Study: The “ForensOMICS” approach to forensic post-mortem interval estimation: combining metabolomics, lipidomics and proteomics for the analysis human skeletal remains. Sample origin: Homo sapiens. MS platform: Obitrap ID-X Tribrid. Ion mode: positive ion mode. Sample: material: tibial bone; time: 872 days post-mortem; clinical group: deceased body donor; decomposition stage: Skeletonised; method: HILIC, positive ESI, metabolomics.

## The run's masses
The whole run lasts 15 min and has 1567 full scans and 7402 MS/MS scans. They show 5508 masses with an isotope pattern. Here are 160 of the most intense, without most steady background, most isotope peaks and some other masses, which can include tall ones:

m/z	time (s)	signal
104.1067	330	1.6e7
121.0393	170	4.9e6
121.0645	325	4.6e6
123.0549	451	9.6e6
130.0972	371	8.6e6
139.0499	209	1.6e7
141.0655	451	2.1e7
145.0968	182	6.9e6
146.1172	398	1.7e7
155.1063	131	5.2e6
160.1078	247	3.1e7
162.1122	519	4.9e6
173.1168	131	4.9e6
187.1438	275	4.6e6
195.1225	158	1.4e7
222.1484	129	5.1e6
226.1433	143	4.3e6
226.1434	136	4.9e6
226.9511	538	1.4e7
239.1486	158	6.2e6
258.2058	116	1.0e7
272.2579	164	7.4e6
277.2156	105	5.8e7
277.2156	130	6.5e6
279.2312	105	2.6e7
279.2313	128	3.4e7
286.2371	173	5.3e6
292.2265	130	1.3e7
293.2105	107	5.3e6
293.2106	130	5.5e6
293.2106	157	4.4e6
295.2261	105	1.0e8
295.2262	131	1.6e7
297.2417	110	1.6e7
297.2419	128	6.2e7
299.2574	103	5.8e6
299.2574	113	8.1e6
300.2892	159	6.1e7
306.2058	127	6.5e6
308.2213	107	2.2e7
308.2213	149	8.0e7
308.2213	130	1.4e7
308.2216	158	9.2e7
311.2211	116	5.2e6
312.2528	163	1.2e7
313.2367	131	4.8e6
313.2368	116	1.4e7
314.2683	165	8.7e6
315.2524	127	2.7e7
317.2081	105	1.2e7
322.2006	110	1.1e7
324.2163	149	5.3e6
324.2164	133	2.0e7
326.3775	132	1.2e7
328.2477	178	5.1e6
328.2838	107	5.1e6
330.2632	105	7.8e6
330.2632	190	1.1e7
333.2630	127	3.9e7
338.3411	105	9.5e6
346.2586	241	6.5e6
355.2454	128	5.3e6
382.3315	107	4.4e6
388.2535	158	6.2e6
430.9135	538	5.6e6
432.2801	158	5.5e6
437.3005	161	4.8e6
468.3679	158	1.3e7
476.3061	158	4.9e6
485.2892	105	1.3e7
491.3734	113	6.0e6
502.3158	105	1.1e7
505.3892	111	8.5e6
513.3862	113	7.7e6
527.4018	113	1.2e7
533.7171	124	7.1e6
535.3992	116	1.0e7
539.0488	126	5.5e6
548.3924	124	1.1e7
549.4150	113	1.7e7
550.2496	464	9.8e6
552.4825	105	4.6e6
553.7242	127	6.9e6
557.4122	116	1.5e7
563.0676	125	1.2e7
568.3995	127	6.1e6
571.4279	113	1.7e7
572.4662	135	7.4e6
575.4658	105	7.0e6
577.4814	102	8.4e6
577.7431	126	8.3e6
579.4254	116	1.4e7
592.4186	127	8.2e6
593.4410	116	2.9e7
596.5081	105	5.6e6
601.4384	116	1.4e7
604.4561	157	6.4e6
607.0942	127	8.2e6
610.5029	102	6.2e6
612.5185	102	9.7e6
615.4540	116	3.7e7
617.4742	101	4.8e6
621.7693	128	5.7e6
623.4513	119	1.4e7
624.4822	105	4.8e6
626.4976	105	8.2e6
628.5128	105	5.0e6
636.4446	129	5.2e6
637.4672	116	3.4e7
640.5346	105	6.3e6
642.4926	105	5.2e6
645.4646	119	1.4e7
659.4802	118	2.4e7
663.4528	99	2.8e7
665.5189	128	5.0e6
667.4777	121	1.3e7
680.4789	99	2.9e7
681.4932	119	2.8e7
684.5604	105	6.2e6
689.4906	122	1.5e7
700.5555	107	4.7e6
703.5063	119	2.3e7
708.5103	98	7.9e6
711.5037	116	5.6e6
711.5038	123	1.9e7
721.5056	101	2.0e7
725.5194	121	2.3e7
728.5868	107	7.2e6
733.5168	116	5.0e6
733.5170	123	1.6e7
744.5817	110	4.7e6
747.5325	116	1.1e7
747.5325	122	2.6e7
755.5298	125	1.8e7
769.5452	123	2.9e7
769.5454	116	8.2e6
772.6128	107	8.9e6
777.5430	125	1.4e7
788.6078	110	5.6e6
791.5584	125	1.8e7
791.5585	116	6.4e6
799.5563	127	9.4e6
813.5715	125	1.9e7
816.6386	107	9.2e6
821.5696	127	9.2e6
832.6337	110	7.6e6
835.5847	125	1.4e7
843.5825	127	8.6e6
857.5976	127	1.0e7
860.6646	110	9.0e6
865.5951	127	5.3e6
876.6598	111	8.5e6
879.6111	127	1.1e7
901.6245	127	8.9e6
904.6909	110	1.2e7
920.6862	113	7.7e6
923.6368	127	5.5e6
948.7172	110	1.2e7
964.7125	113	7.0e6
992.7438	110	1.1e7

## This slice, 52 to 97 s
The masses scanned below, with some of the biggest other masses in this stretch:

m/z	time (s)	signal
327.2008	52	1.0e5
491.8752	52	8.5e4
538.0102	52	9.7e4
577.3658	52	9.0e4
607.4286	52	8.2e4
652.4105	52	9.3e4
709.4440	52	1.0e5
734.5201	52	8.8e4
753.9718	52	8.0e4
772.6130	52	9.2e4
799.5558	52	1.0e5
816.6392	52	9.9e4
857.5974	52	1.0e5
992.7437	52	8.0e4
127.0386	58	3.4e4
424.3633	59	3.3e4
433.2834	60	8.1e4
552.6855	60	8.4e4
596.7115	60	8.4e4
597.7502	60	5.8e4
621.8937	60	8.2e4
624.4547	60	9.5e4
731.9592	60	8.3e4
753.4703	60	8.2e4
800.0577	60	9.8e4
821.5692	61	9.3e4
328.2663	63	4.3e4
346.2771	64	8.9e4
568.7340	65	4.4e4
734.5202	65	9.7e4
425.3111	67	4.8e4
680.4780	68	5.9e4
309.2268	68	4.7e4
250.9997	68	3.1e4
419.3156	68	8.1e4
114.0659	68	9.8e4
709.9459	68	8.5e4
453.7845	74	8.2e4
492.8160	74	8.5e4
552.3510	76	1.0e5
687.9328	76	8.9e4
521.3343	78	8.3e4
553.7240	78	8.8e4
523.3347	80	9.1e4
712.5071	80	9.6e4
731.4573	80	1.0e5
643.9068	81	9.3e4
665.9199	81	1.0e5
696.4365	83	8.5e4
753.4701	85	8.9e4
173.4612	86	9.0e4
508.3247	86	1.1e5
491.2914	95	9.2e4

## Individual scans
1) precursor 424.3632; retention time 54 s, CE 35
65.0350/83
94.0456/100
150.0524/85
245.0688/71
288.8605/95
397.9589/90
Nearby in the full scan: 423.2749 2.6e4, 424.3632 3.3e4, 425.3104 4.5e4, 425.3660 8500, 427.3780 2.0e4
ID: Tentative composition C22H50NO6+. A better scan would help confirm this. Much of the strong signal is not assigned to this ion.

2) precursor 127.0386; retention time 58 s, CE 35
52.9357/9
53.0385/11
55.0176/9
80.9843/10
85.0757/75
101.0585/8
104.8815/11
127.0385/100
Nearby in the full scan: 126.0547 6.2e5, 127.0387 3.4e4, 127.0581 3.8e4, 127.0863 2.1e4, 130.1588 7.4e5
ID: Tentative composition C6H7O3+. The spectrum may be mixed.

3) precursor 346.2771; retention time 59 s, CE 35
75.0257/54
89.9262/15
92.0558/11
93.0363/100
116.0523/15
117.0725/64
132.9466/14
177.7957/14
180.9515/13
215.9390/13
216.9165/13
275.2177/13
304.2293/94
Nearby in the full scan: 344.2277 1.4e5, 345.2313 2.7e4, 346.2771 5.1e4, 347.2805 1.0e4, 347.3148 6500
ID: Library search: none. Ranked ion formulas (unconfirmed): C19H40NO2S+ 0.32. Neutral losses: C3H6 to 304.2293.

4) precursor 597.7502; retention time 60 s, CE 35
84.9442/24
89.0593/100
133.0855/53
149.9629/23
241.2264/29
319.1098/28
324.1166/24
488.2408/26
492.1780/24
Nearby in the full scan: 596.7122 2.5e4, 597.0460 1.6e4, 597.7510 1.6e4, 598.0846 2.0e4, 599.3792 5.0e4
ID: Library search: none. No formula scored well. The spectrum may be mixed.

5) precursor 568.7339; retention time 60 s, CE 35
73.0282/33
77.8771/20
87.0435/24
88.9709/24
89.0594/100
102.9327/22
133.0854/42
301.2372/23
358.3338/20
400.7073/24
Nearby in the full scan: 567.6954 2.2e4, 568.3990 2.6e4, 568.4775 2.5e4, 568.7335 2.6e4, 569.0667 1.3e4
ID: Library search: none. No formula scored well. The spectrum may be mixed.

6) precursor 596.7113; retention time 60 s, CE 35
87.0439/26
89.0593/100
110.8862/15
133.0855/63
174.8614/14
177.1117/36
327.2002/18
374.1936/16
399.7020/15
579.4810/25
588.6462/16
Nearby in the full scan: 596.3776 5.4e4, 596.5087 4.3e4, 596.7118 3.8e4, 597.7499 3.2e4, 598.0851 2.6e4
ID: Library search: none. No formula scored well. The spectrum may be mixed.

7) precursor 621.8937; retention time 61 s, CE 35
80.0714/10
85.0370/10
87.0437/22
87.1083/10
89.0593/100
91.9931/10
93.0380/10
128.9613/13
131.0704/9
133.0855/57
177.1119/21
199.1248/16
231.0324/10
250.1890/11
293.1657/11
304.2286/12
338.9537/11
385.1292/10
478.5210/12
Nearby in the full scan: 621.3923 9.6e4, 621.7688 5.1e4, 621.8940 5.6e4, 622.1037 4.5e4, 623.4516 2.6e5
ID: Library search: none. No formula scored well. The spectrum may be mixed.

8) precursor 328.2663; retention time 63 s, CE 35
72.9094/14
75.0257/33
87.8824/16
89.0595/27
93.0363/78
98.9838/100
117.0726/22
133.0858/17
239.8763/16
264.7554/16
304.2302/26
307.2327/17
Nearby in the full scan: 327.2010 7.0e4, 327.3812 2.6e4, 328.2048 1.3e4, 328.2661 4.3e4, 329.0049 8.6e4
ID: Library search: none. No formula scored well.

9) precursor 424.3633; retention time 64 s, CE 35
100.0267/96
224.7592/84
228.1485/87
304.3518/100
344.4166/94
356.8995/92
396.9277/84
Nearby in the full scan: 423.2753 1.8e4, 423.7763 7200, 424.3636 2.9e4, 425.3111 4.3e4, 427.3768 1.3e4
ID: Tentative composition C22H50NO6+. A better scan would help confirm this. Much of the strong signal is not assigned to this ion.

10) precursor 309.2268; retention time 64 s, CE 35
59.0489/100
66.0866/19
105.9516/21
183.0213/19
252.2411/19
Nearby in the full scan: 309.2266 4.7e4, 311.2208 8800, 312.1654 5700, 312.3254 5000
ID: [M+H]+ of C15H32O6; best candidate, uncertain: PPG (5), CC(O)COC(C)COC(C)COC(C)COC(C)CO. A better scan would help confirm this.
Fragment ions:
  59.0489: C3H7O+
Chance of each structure for C15H32O6 [M+H]+:
  PPG (5), CC(O)COC(C)COC(C)COC(C)COC(C)CO: 0.63
  not listed: 0.37

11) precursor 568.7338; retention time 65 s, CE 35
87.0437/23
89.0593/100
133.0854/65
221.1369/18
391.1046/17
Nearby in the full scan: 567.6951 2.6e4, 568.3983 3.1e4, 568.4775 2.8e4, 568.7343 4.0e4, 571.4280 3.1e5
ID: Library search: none. No formula scored well. The spectrum may be mixed.

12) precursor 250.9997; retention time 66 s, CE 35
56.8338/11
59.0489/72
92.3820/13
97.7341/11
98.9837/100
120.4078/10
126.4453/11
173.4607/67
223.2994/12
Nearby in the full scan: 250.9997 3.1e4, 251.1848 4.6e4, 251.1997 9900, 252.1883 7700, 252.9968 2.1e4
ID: Ion C6H14Cl2O4P+, likely [M+H]+ of C6H13Cl2O4P; structure open. The spectrum may be mixed.
Fragment ions:
  59.0489: C3H7O+
Chance of each structure for C6H13Cl2O4P [M+H]+:
  Bis-(1-chloro-2-propyl) phosphate, CC(CCl)OP(=O)(O)OC(C)CCl: 0.41
  not listed: 0.59

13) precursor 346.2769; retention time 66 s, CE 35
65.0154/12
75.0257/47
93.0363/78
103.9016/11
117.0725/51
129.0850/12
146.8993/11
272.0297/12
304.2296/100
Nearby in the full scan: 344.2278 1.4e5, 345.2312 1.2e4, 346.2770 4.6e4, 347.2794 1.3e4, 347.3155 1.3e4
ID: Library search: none. Ranked ion formulas (unconfirmed): C19H40NO2S+ 0.19. Neutral losses: C3H6 to 304.2296.

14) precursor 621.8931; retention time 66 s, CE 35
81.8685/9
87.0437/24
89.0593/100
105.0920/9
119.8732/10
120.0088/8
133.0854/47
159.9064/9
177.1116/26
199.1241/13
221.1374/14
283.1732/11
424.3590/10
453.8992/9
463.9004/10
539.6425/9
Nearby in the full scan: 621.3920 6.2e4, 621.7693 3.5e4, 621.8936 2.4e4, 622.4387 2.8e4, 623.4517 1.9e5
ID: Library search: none. No formula scored well. The spectrum may be mixed.

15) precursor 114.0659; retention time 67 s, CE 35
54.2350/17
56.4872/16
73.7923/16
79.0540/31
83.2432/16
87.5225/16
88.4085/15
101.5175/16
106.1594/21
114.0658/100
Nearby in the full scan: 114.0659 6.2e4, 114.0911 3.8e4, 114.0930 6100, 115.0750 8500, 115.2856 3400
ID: Tentative composition C4H8N3O+. A better scan would help confirm this.

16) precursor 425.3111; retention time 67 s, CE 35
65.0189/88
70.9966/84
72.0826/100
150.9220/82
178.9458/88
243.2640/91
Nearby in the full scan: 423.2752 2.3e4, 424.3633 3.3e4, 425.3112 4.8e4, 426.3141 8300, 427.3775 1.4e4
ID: Tentative composition C21H45O8+. A better scan would help confirm this. Much of the strong signal is not assigned to this ion.

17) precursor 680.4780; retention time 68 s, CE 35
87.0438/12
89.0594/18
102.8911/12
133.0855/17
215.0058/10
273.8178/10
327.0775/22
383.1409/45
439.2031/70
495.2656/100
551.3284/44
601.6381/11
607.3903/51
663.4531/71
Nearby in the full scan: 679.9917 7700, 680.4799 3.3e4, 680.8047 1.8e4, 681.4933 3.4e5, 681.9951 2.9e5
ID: [M+NH4]+ of C42H63O4P; best candidate, uncertain: Tris(2,4-di-tert-butylphenyl)phosphate, CC(C)(C)c1ccc(OP(=O)(Oc2ccc(C(C)(C)C)cc2C(C)(C)C)Oc2ccc(C(C)(C)C)cc2C(C)(C)C)c(C(C)(C)C)c1.
Fragment ions:
  663.4531: C42H64O4P+ (NH3 lost)
  607.3903: C38H56O4P+ (C4H11N lost)
  495.2656: C30H40O4P+
  327.0775: C18H16O4P+
Chance of each structure for C42H63O4P [M+NH4]+:
  Tris(2,4-di-tert-butylphenyl)phosphate, CC(C)(C)c1ccc(OP(=O)(Oc2ccc(C(C)(C)C)cc2C(C)(C)C)Oc2ccc(C(C)(C)C)cc2C(C)(C)C)c(C(C)(C)C)c1: 0.52
  not listed: 0.48

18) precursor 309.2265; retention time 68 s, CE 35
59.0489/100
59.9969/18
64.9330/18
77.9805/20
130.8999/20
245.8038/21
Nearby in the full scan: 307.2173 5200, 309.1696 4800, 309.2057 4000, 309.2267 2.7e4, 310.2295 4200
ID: [M+H]+ of C15H32O6; best candidate, uncertain: PPG (5), CC(O)COC(C)COC(C)COC(C)COC(C)CO.
Fragment ions:
  59.0489: C3H7O+
Chance of each structure for C15H32O6 [M+H]+:
  PPG (5), CC(O)COC(C)COC(C)COC(C)COC(C)CO: 0.57
  not listed: 0.43

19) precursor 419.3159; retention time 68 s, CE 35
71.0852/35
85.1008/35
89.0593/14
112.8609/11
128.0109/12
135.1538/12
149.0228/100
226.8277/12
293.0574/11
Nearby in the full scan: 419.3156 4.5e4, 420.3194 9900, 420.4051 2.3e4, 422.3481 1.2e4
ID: Likely Diisononyl phthalate, CC(C)CCCCCCOC(=O)c1ccccc1C(=O)OCCCCCCC(C)C or a close isomer (C26H42O4, [M+H]+).
Fragment ions:
  149.0228: C8H5O3+
  128.0109: C5H4O4+•
  85.1008: C6H13+
  71.0852: C5H11+
Chance of each structure for C26H42O4 [M+H]+:
  Diisononyl phthalate, CC(C)CCCCCCOC(=O)c1ccccc1C(=O)OCCCCCCC(C)C: 0.33
  Bis(3,5,5-trimethylhexyl) phthalate, CC(CCOC(=O)c1ccccc1C(=O)OCCC(C)CC(C)(C)C)CC(C)(C)C: 0.09
  bis(2,4-dimethylheptyl) benzene-1,2-dicarboxylate, CCCC(C)CC(C)COC(=O)c1ccccc1C(=O)OCC(C)CC(C)CCC: 0.05
  Dinonyl phthalate, CCCCCCCCCOC(=O)c1ccccc1C(=O)OCCCCCCCCC: 0.04
  not listed: 0.49

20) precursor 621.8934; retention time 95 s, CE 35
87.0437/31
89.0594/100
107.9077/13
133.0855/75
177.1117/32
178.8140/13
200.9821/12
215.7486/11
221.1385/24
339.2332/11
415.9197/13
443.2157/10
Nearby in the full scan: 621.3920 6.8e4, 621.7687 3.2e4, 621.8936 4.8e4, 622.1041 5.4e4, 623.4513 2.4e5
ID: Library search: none. No formula scored well. The spectrum may be mixed.

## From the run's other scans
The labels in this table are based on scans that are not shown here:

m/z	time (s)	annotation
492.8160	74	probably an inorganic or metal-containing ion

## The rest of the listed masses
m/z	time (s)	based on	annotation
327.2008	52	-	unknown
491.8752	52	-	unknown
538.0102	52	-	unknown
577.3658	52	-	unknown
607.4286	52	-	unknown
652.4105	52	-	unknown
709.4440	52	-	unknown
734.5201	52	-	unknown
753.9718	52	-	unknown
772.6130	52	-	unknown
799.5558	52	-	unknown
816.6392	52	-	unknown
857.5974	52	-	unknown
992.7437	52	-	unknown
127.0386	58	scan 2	tentatively C6H7O3+ (the spectrum may be mixed)
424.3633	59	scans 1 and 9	tentatively C22H50NO6+ (the spectrum may be mixed)
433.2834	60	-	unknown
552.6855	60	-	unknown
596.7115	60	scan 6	unknown
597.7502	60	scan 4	unknown
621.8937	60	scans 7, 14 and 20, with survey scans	probably an isotope peak of 621.3918
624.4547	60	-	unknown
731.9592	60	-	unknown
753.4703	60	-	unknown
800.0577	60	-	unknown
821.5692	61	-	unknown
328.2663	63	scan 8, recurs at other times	unknown (perhaps background, or a peak's tail)
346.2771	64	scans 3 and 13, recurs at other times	unknown (perhaps background, or a peak's tail)
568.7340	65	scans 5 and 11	unknown
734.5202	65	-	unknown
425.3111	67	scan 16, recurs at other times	tentatively C21H45O8+ (the spectrum may be mixed) (perhaps background, or a peak's tail)
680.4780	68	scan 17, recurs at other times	tentatively Tris(2,4-di-tert-butylphenyl)phosphate, C42H63O4P [M+NH4]+, usually a lab contaminant (perhaps background, or a peak's tail)
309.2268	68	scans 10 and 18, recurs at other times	tentatively PPG (5), C15H32O6 [M+H]+, usually a lab contaminant (perhaps background, or a peak's tail)
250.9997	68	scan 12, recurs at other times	probably C6H13Cl2O4P [M+H]+ (the spectrum may be mixed) (perhaps background, or a peak's tail)
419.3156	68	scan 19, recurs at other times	likely Diisononyl phthalate or an isomer, C26H42O4 [M+H]+, usually a lab contaminant (perhaps background, or a peak's tail)
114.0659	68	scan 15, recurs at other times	tentatively C4H8N3O+ (perhaps background, or a peak's tail)
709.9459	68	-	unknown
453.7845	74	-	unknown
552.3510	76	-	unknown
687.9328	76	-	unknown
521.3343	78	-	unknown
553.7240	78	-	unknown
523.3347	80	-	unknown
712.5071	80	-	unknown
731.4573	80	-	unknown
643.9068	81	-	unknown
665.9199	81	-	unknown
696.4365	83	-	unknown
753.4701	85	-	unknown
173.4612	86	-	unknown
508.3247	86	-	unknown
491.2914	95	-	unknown